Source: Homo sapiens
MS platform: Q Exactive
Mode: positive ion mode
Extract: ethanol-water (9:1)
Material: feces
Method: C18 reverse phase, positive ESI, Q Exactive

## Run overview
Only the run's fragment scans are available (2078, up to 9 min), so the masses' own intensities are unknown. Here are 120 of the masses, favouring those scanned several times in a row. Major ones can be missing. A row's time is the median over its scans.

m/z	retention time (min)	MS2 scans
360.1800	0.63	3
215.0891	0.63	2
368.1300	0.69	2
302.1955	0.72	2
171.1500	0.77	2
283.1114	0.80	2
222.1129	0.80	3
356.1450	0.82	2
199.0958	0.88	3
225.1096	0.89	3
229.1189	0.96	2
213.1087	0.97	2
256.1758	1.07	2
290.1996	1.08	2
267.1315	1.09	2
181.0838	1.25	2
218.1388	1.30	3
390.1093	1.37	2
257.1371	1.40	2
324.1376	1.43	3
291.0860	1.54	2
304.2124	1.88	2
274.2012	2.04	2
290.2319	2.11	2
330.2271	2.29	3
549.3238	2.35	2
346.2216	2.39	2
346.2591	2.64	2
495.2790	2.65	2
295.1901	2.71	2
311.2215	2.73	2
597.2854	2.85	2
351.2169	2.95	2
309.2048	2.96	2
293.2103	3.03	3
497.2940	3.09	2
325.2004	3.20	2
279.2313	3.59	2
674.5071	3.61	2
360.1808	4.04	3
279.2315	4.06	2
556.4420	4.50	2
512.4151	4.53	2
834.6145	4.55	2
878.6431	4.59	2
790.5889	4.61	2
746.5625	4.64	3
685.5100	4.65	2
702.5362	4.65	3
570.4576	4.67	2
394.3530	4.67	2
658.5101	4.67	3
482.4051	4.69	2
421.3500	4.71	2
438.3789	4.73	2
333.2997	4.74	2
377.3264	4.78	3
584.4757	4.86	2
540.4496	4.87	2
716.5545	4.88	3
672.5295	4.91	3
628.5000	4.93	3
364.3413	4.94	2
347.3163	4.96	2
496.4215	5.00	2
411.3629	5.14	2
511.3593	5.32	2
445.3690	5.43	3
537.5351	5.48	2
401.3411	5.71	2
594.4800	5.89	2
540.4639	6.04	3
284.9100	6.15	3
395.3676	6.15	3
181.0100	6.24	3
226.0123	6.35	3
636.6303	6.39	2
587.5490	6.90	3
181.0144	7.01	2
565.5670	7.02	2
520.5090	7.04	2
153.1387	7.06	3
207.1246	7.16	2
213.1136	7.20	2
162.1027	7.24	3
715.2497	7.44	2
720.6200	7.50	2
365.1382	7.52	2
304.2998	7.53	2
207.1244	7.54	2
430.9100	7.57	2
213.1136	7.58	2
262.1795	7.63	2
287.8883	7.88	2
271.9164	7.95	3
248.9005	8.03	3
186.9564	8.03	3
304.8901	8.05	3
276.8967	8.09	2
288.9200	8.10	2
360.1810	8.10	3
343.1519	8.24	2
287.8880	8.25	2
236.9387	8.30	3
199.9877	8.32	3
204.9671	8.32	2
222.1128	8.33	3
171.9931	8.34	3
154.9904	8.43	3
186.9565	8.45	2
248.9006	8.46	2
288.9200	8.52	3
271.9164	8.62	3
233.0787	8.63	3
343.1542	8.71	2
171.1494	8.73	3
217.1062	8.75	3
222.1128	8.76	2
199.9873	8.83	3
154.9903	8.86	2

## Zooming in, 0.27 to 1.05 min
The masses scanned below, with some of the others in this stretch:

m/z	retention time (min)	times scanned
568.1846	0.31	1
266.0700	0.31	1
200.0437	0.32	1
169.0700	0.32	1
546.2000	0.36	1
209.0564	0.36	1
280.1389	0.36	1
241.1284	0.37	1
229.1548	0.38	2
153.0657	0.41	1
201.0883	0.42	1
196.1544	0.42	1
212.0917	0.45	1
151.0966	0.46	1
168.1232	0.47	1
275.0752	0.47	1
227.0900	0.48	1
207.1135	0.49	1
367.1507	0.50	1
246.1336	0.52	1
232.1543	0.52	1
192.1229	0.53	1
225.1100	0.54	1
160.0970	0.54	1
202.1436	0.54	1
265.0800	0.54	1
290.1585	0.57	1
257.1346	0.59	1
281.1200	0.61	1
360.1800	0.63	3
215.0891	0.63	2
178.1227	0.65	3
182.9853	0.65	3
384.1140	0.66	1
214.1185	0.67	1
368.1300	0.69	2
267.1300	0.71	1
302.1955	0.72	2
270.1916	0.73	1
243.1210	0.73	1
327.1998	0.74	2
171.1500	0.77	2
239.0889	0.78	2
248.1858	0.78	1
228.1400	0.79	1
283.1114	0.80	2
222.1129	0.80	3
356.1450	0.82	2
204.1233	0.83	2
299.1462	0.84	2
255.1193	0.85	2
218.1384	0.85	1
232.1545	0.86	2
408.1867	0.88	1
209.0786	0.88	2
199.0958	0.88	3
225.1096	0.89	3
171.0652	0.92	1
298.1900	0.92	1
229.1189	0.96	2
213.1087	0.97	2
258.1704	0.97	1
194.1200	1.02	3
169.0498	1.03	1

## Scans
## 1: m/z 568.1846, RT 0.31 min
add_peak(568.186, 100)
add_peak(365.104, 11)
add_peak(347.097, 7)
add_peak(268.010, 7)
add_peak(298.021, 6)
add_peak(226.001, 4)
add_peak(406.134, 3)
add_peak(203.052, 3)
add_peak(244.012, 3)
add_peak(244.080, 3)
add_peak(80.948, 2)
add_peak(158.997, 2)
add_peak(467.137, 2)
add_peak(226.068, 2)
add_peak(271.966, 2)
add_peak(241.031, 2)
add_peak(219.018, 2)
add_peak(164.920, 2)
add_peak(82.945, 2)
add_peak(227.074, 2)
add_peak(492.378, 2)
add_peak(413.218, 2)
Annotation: The ion is C20H35NNaO16+. Likely class: Organooxygen compounds.
Candidates for C20H35NO16 [M+Na]+, with the chance of each:
0.08 beta-Galp-(1->4)-Glcp-(1->3)-GalpNAc, CC(=O)NC1C(O)OC(CO)C(O)C1OC1OC(CO)C(OC2OC(CO)C(O)C(O)C2O)C(O)C1O
0.06 CC(=O)NC1C(OC2C(CO)OC(OC3OC(CO)C(O)C(O)C3O)C(O)C2O)OC(CO)C(O)C1O
0.04 CC(=O)NC1C(OC2OC(CO)C(OC3OC(CO)C(O)C(O)C3O)C(O)C2O)OC(CO)C(O)C1O
0.04 CC(=O)NC1C(OCC2OC(O)C(O)C(O)C2OC2OC(CO)C(O)C(O)C2O)OC(CO)C(O)C1O
0.04 alpha-GlcpNAc-(1->3)-[alpha-Glcp-(1->2)]-Galp, CC(=O)NC1C(OC2C(O)C(CO)OC(O)C2OC2OC(CO)C(O)C(O)C2O)OC(CO)C(O)C1O
0.74 none of these
Peak assignments:
m/z 203.052 C6H12NaO6+
m/z 226.068 C8H13NNaO5+
m/z 227.074 C17H9N+•
m/z 241.031 C8H10NaO7+
m/z 244.080 C8H15NNaO6+
m/z 268.010 C10H6NO8+
m/z 298.021 C11H8NO9+
m/z 365.104 C12H22NaO11+
m/z 568.186 C20H35NNaO16+ precursor

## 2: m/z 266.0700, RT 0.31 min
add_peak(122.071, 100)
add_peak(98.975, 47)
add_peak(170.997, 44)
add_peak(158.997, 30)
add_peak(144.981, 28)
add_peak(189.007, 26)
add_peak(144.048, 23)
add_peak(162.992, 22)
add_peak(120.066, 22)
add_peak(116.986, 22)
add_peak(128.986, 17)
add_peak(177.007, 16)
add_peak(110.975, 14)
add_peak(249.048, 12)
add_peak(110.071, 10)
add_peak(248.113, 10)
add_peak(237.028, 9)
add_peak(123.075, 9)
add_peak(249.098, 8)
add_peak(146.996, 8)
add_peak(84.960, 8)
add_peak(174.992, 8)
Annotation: Low-mass fragments fit 120.066 C4H10NO3+.

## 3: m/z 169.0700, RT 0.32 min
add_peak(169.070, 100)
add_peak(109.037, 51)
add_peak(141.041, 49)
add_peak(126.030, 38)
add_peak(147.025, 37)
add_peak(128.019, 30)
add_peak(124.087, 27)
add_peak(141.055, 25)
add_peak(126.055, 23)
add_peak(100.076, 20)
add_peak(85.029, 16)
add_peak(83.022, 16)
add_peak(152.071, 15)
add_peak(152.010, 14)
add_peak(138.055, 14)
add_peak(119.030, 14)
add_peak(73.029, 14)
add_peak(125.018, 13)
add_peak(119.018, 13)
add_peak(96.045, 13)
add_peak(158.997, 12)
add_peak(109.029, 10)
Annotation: No confident match or formula.

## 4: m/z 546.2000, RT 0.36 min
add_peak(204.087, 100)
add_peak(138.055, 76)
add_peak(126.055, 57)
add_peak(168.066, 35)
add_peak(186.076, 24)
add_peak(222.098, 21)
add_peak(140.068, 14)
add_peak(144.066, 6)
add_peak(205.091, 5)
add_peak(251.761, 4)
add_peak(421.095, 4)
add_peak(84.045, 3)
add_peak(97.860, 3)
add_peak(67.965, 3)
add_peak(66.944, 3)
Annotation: Tentatively beta-Galp-(1->4)-Glcp-(1->3)-GalpNAc, CC(=O)NC1C(O)OC(CO)C(O)C1OC1OC(CO)C(OC2OC(CO)C(O)C(O)C2O)C(O)C1O or a related isomer (C20H35NO16, [M+H]+). Likely class: Organooxygen compounds.
Peak assignments:
m/z 126.055 C6H8NO2+
m/z 138.055 C7H8NO2+
m/z 144.066 C6H10NO3+
m/z 168.066 C8H10NO3+
m/z 186.076 C8H12NO4+
m/z 204.087 C8H14NO5+
m/z 222.098 C8H16NO6+

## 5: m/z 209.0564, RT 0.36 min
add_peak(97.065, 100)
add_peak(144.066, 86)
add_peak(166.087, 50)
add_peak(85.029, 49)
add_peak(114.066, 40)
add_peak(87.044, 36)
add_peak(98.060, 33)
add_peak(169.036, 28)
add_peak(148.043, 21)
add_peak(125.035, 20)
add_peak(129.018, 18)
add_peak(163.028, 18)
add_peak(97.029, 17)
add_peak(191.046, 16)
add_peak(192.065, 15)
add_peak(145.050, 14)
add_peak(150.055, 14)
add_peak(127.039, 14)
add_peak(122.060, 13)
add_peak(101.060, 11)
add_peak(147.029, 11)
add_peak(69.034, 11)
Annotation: Precursor loses H2O to 191.046. Low-mass fragments fit 144.066 C6H10NO3+, 125.035 C5H5N2O2+, 87.044 C4H7O2+, 85.029 C4H5O2+, 69.034 C4H5O+.

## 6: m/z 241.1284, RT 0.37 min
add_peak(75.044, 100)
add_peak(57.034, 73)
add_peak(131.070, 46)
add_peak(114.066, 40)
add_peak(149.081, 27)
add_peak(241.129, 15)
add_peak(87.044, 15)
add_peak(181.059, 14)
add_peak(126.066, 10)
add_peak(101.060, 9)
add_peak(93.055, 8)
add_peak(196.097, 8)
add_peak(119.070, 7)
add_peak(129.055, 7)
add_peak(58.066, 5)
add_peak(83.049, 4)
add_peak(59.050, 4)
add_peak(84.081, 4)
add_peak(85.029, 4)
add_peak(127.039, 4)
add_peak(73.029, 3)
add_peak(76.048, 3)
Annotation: C9H21O7+; most likely C9H20O7 as [M+H]+. No structure assigned. Likely class: Glycerolipids.
Candidates for C9H20O7 [M+H]+, with the chance of each:
0.12 OCC(O)COCC(O)COCC(O)CO
0.04 OCC(O)COCC(CO)OCC(O)CO
0.03 OCC(O)COCC(O)COC(CO)CO
0.81 none of these
Peak assignments:
m/z 57.034 C3H5O+
m/z 59.050 C3H7O+
m/z 75.044 C3H7O2+
m/z 83.049 C5H7O+
m/z 87.044 C4H7O2+
m/z 93.055 C3H9O3+
m/z 101.060 C5H9O2+
m/z 119.070 C5H11O3+
m/z 129.055 C6H9O3+
m/z 131.070 C6H11O3+
m/z 149.081 C6H13O4+ loss of C3H8O3
m/z 241.129 C9H21O7+ precursor

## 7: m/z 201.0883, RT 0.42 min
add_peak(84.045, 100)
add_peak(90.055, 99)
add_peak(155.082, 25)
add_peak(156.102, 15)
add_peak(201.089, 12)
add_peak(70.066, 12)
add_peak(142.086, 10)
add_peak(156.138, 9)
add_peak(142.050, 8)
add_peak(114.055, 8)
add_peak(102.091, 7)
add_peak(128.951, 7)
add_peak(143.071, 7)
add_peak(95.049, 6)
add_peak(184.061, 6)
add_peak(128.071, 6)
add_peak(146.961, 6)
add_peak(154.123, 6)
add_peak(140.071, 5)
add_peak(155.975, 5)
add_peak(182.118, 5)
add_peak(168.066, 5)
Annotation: Ion formula probably C8H13N2O4+. A better scan would help confirm this.
Peak assignments:
m/z 70.066 C4H8N+
m/z 84.045 C4H6NO+
m/z 90.055 C3H8NO2+
m/z 95.049 C6H7O+
m/z 102.091 C5H12NO+ loss of C3HNO3
m/z 114.055 C5H8NO2+ loss of C3H5NO2
m/z 128.071 C6H10NO2+ loss of C2H3NO2
m/z 140.071 C7H10NO2+ loss of CH3NO2
m/z 142.050 C6H8NO3+ loss of C2H5NO
m/z 142.086 C7H12NO2+ loss of CHNO2
m/z 143.071 C7H11O3+ loss of CH2N2O
m/z 155.082 C7H11N2O2+ loss of CH2O2
m/z 184.061 C8H10NO4+ loss of NH3
m/z 201.089 C8H13N2O4+ precursor

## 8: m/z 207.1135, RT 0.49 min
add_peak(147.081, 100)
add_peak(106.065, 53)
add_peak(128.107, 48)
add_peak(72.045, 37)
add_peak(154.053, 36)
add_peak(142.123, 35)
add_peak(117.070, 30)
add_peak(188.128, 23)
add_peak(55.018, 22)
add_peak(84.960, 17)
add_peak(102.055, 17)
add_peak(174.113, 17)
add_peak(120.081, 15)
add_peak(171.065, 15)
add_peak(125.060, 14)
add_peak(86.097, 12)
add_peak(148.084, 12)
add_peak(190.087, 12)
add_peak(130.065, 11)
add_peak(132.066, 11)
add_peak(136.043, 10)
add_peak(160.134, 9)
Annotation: The ion is C11H15N2O2+.
Peak assignments:
m/z 55.018 C3H3O+
m/z 72.045 C3H6NO+
m/z 86.097 C5H12N+
m/z 102.055 C4H8NO2+
m/z 106.065 C7H8N+
m/z 117.070 C9H9+ loss of C2H6N2O2
m/z 120.081 C8H10N+ loss of C3H5NO2
m/z 125.060 C7H9O2+ loss of C4H6N2
m/z 130.065 C9H8N+ loss of C2H7NO2
m/z 147.081 C10H11O+ loss of CH4N2O
m/z 190.087 C11H12NO2+ loss of NH3

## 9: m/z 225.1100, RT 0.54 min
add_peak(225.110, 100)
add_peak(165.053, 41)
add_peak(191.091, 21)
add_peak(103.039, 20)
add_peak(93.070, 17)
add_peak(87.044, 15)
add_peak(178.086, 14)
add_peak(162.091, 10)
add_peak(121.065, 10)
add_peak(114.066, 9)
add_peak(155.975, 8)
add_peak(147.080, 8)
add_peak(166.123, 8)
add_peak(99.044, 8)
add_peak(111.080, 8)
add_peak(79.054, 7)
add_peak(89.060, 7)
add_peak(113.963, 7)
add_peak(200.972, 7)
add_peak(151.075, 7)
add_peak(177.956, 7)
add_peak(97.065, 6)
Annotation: Low-mass fragments fit 103.039 C4H7O3+, 89.060 C4H9O2+, 87.044 C4H7O2+.

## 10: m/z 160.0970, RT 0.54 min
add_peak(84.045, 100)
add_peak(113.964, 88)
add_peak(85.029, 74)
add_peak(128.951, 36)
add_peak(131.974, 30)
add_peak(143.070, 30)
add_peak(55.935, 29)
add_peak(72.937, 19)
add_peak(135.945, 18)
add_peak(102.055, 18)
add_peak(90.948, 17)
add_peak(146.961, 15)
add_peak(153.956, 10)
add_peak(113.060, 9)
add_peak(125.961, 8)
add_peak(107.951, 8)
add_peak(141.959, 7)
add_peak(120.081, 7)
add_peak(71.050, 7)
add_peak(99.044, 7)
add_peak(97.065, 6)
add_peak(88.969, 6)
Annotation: Ion formula probably C7H14NO3+. This ion alone may not settle the call. Much of the strong signal is not assigned to this ion.

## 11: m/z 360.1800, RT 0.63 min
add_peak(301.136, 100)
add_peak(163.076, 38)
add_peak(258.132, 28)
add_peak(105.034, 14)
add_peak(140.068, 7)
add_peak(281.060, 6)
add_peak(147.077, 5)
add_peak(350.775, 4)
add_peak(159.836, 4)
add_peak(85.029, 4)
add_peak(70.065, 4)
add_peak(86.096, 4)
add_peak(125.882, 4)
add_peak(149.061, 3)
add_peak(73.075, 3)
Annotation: The ion is C20H26NO5+. A better scan would help confirm this. Much of the strong signal is not assigned to this ion.

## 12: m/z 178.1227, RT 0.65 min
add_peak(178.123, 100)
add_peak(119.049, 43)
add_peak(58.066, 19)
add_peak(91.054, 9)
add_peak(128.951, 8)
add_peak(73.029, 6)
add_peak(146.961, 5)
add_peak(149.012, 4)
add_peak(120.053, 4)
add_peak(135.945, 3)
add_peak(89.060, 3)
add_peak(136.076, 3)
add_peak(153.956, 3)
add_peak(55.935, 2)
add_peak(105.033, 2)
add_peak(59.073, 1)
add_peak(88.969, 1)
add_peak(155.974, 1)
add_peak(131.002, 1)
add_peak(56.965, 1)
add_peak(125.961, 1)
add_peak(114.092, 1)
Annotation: C11H16NO+; most likely C11H16NO as [M]+. No structure assigned.
Candidates for C11H16NO [M]+, with the chance of each:
0.52 trimethyl(phenacyl)azanium, C[N+](C)(C)CC(=O)c1ccccc1
0.48 none of these
Peak assignments:
m/z 58.066 C3H8N+
m/z 91.054 C7H7+ loss of C4H9NO
m/z 119.049 C8H7O+ loss of C3H9N
m/z 136.076 C8H10NO+ loss of C3H6
m/z 178.123 C11H16NO+ precursor

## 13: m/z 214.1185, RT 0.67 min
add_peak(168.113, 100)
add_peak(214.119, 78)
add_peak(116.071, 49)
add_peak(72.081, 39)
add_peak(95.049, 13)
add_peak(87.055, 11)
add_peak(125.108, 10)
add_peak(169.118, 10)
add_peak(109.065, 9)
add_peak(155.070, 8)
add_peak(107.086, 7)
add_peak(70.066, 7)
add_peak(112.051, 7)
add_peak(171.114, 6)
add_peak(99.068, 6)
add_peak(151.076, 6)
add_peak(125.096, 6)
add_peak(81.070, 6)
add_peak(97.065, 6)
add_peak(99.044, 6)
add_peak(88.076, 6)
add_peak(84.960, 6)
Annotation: C9H16N3O3+; most likely C9H15N3O3 as [M+H]+. No structure assigned. Likely class: Carboxylic acids and derivatives.
Peak assignments:
m/z 70.066 C4H8N+
m/z 72.081 C4H10N+
m/z 81.070 C6H9+
m/z 87.055 C3H7N2O+
m/z 88.076 C4H10NO+
m/z 95.049 C6H7O+
m/z 97.065 C6H9O+
m/z 99.044 C5H7O2+
m/z 107.086 C8H11+
m/z 109.065 C7H9O+
m/z 112.051 C4H6N3O+
m/z 116.071 C5H10NO2+ loss of C4H6N2O
m/z 125.096 C8H13O+ loss of CH3N3O2
m/z 125.108 C7H13N2+ loss of C2H3NO3
m/z 155.070 C8H11O3+ loss of CH5N3
m/z 168.113 C8H14N3O+ loss of CH2O2
m/z 171.114 C8H15N2O2+ loss of HNCO
m/z 214.119 C9H16N3O3+ precursor

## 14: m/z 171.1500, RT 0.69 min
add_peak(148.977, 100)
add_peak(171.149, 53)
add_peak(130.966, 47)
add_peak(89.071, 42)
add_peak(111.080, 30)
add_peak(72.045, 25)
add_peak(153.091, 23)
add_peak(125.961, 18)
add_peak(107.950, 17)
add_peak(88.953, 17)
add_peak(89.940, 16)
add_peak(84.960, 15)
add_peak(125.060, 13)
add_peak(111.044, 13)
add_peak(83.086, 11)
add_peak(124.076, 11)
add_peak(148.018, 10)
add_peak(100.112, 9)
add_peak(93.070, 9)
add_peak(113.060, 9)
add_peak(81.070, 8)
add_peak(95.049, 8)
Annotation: Ion formula probably C9H19N2O+. Much of the strong signal is not assigned to this ion.

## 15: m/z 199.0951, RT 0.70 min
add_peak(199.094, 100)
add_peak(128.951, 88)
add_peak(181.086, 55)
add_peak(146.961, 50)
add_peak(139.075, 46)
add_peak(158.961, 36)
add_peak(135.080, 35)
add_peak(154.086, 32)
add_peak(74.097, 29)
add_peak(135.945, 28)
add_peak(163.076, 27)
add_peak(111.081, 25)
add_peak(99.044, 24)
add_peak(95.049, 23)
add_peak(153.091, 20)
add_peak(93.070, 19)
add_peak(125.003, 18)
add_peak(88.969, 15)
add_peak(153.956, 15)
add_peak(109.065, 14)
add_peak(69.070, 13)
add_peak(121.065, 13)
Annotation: Low-mass fragments fit 93.070 C7H9+, 69.070 C5H9+.

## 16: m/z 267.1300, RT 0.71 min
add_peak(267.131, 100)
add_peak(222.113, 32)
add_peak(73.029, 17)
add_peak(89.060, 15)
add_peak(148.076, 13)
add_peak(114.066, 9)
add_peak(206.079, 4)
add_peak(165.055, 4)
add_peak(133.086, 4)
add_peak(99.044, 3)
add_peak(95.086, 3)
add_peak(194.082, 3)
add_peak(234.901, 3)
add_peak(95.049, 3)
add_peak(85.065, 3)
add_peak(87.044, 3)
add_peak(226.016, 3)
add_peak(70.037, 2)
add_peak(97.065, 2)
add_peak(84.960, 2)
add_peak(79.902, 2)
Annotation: Low-mass fragments fit 133.086 C6H13O3+, 114.066 C4H8N3O+, 99.044 C5H7O2+, 95.086 C7H11+, 89.060 C4H9O2+, 87.044 C4H7O2+, 73.029 C3H5O2+.

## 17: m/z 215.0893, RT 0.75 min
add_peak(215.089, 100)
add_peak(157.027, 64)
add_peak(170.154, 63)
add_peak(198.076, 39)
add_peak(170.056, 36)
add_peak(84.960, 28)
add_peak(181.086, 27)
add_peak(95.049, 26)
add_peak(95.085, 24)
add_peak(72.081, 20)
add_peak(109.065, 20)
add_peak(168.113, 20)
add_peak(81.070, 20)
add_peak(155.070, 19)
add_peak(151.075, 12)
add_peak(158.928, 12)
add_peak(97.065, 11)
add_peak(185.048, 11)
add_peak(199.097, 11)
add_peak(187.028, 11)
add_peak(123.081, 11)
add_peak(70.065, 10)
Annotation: Low-mass fragments fit 72.081 C4H10N+, 70.065 C4H8N+.

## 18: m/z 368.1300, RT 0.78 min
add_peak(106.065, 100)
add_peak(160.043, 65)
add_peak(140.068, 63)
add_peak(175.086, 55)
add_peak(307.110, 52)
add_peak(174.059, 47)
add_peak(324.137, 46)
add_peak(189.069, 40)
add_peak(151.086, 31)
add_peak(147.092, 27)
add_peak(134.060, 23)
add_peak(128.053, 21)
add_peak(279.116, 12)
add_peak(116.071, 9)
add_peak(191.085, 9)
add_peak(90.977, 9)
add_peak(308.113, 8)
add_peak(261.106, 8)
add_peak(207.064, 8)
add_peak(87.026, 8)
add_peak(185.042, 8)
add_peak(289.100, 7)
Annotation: C16H22N3O5S+; most likely C16H21N3O5S as [M+H]+. No structure assigned. Likely class: Carboxylic acids and derivatives.
Candidates for C16H21N3O5S [M+H]+, with the chance of each:
0.43 CC1(C)SC(C(NC(=O)C(N)c2ccccc2)C(=O)O)NC1C(=O)O
0.03 CC(C)(S)C(N=CC(NC(=O)C(N)c1ccccc1)C(=O)O)C(=O)O (in silico)
0.54 none of these
Peak assignments:
m/z 87.026 C4H7S+
m/z 106.065 C7H8N+
m/z 116.071 C5H10NO2+
m/z 128.053 C6H10NS+
m/z 134.060 C8H8NO+
m/z 147.092 C9H11N2+
m/z 151.086 C8H11N2O+
m/z 160.043 C6H10NO2S+
m/z 174.059 C7H12NO2S+
m/z 175.086 C10H11N2O+
m/z 185.042 C12H9S+
m/z 261.106 C14H17N2OS+
m/z 279.116 C14H19N2O2S+ loss of C2H3NO3
m/z 289.100 C15H17N2O2S+ loss of CH5NO3
m/z 307.110 C15H19N2O3S+ loss of CH3NO2
m/z 324.137 C15H22N3O3S+ loss of CO2

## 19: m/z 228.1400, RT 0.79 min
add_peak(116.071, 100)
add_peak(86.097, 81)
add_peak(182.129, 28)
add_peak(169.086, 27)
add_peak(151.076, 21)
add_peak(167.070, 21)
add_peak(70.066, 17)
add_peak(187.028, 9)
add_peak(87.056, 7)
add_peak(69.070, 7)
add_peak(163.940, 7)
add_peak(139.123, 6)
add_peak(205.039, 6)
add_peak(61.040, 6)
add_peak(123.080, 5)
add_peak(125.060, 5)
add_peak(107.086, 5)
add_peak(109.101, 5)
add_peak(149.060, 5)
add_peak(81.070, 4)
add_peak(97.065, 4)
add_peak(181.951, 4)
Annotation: Low-mass fragments fit 107.086 C8H11+, 86.097 C5H12N+, 70.066 C4H8N+, 69.070 C5H9+.

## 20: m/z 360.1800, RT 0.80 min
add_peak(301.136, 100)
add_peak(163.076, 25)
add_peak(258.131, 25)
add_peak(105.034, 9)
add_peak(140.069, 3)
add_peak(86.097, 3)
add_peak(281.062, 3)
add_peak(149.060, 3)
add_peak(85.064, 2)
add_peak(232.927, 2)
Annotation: The ion is C20H26NO5+. A better scan would help confirm this. Much of the strong signal is not assigned to this ion.

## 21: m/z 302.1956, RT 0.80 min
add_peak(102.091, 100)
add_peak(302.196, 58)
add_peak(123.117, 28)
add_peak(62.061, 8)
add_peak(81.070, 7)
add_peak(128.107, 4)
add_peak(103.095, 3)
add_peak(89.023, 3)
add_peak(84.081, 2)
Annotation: [M+H]+ of C15H27NO5; best candidate, uncertain: CC1(C)CC(OC(=O)CCC(=O)O)CC(C)(C)N1CCO.
Candidates for C15H27NO5 [M+H]+, with the chance of each:
0.64 CC1(C)CC(OC(=O)CCC(=O)O)CC(C)(C)N1CCO
0.05 CC1(C)CC(O)CC(C)(C)N1CCOC(=O)CCC(=O)O
0.04 CCON1C(C)(C)CC(OC(=O)CCC(=O)O)CC1(C)C
0.03 CC(O)N1C(C)(C)CC(OC(=O)CCC(=O)O)CC1(C)C
0.24 none of these
Peak assignments:
m/z 62.061 C2H8NO+
m/z 81.070 C6H9+
m/z 102.091 C5H12NO+
m/z 123.117 C9H15+
m/z 128.107 C7H14NO+
m/z 302.196 C15H28NO5+ precursor

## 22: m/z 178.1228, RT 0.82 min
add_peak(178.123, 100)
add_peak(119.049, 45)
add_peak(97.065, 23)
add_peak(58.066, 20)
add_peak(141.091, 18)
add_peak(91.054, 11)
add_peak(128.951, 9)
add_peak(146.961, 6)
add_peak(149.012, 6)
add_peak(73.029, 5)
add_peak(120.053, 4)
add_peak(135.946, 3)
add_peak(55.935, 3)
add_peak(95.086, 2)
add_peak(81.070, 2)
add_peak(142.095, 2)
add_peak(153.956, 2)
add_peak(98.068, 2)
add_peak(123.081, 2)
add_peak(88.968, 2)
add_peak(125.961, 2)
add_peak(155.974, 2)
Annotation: Tentatively trimethyl(phenacyl)azanium, C[N+](C)(C)CC(=O)c1ccccc1 or a related isomer (C11H16NO, [M]+).
Candidates for C11H16NO [M]+, with the chance of each:
0.39 trimethyl(phenacyl)azanium, C[N+](C)(C)CC(=O)c1ccccc1
0.61 none of these
Peak assignments:
m/z 58.066 C3H8N+
m/z 81.070 C6H9+ loss of C5H7NO
m/z 91.054 C7H7+ loss of C4H9NO
m/z 95.086 C7H11+ loss of C4H5NO
m/z 97.065 C6H9O+ loss of C5H7N
m/z 119.049 C8H7O+ loss of C3H9N
m/z 123.081 C8H11O+ loss of C3H5N
m/z 178.123 C11H16NO+ precursor

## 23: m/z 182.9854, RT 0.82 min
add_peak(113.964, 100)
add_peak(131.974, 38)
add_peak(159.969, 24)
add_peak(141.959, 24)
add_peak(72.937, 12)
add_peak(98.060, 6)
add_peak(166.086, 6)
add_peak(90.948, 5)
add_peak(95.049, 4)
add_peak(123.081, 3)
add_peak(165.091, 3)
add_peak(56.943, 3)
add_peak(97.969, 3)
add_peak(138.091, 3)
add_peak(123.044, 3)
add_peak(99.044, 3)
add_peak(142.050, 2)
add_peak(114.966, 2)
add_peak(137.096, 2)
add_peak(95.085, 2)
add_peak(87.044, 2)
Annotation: Reads as inorganic or metal-containing ion.

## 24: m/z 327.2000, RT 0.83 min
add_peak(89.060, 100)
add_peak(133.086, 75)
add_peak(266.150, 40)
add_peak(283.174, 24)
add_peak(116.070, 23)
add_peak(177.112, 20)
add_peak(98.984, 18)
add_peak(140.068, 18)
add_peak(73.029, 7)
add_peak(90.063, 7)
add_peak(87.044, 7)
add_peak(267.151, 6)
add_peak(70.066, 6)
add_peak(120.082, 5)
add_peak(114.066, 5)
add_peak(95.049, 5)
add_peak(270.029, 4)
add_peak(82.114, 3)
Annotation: Likely heptaethylene glycol, OCCOCCOCCOCCOCCOCCOCCO (C14H30O8, [M+H]+). A better scan would help confirm this.
Candidates for C14H30O8 [M+H]+, with the chance of each:
0.76 heptaethylene glycol, OCCOCCOCCOCCOCCOCCOCCO
0.24 none of these
Peak assignments:
m/z 73.029 C3H5O2+
m/z 87.044 C4H7O2+
m/z 89.060 C4H9O2+ from *CCOCCO
m/z 95.049 C6H7O+
m/z 133.086 C6H13O3+ from *CCOCCOCCO
m/z 177.112 C8H17O4+ from *CCOCCOCCOCCO
m/z 283.174 C12H27O7+ loss of C2H4O

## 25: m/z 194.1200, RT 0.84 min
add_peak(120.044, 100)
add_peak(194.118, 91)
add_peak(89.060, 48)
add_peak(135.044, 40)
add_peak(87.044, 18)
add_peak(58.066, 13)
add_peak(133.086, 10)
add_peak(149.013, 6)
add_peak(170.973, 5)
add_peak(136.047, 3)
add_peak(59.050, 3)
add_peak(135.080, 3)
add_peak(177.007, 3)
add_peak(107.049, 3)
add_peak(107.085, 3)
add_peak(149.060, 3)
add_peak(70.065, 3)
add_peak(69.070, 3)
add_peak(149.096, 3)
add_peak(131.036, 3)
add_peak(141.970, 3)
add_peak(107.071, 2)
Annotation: C11H16NO2+; most likely C11H15NO2 as [M+H]+. No structure assigned.
Peak assignments:
m/z 58.066 C3H8N+
m/z 87.044 C4H7O2+
m/z 120.044 C7H6NO+ loss of C4H10O
m/z 135.044 C8H7O2+ loss of C3H9N
m/z 194.118 C11H16NO2+ precursor

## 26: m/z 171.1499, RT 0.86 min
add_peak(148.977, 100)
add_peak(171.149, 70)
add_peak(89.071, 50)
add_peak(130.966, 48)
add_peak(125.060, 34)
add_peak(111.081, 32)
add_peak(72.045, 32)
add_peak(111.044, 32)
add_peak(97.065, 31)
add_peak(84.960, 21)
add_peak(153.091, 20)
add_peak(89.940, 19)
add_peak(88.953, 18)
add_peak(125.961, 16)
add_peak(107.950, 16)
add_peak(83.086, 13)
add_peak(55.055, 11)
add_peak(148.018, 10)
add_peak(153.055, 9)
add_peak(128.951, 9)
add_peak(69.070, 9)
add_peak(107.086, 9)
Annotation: Ion formula probably C9H19N2O+. Much of the strong signal is not assigned to this ion.

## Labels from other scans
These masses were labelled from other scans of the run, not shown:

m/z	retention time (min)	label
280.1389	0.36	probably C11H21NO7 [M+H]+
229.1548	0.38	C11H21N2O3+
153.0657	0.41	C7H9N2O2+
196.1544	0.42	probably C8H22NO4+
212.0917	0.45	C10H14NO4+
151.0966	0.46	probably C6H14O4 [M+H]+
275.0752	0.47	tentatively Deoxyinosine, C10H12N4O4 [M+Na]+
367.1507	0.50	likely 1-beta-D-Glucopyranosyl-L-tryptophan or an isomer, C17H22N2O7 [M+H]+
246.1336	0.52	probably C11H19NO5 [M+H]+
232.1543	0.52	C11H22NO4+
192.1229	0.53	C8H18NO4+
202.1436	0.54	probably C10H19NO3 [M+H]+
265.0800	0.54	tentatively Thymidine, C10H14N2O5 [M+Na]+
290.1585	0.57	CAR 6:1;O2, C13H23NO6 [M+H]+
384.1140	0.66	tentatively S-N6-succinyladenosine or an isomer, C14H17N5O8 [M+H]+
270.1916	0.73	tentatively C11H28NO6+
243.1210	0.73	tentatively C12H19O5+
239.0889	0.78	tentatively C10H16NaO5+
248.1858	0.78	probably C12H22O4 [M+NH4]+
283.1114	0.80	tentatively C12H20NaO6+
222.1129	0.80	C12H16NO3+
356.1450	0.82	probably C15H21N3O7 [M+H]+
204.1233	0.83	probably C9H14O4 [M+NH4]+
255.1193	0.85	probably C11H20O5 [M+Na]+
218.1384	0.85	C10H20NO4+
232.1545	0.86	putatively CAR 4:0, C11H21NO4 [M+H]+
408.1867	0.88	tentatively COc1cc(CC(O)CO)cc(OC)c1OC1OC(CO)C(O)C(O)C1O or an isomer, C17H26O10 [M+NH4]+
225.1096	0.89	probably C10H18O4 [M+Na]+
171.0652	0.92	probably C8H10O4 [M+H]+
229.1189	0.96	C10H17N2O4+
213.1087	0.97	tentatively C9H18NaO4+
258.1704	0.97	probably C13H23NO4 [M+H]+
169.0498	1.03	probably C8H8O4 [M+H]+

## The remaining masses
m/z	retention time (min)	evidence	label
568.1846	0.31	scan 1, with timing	probably [M+Na]+ of the molecule that gives 546.2000 (tentatively beta-Galp-(1->4)-Glcp-(1->3)-GalpNAc or an isomer)
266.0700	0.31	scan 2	not assigned
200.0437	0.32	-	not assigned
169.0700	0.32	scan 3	not assigned
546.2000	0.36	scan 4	tentatively beta-Galp-(1->4)-Glcp-(1->3)-GalpNAc or an isomer, C20H35NO16 [M+H]+
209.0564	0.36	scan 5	not assigned
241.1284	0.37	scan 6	probably C9H20O7 [M+H]+
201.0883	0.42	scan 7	tentatively C8H13N2O4+
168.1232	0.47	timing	probably [M+NH4]+ of the molecule that gives 151.0966 (C6H14O4)
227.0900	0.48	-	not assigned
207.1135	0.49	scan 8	C11H15N2O2+
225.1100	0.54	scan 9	not assigned
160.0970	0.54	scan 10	tentatively C7H14NO3+ (the spectrum may be mixed)
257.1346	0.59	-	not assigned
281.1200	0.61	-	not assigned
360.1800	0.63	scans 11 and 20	probably C20H26NO5+ (the spectrum may be mixed)
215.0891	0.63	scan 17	not assigned
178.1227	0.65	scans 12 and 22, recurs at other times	tentatively trimethyl(phenacyl)azanium or an isomer, C11H16NO [M]+ (perhaps background, or a peak's tail)
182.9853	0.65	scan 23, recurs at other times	probably an inorganic or metal-containing ion (perhaps background, or a peak's tail)
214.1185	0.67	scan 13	probably C9H15N3O3 [M+H]+
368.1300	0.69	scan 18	probably C16H21N3O5S [M+H]+
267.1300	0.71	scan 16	not assigned
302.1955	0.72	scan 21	tentatively CC1(C)CC(OC(=O)CCC(=O)O)CC(C)(C)N1CCO, C15H27NO5 [M+H]+, usually a lab contaminant
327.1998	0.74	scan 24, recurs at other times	likely heptaethylene glycol, C14H30O8 [M+H]+, usually a lab contaminant (perhaps background, or a peak's tail)
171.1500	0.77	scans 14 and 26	tentatively C9H19N2O+ (the spectrum may be mixed)
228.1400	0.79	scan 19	not assigned
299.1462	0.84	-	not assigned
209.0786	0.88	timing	probably [M+Na]+ of the molecule that gives 204.1233 (C9H14O4)
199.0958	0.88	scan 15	not assigned
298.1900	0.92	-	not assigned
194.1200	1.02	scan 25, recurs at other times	probably C11H15NO2 [M+H]+ (perhaps background, or a peak's tail)

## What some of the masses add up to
- At 0.36 min, 2 masses probably come from one molecule, tentatively beta-Galp-(1->4)-Glcp-(1->3)-GalpNAc or an isomer (C20H35NO16): 546.2000 [M+H]+ and 568.1846 [M+Na]+.
- At 0.46 min, 2 masses probably come from one molecule, C6H14O4: 151.0966 [M+H]+ and 168.1232 [M+NH4]+.
- At 0.83 min, 2 masses probably come from one molecule, C9H14O4: 204.1233 [M+NH4]+ and 209.0786 [M+Na]+.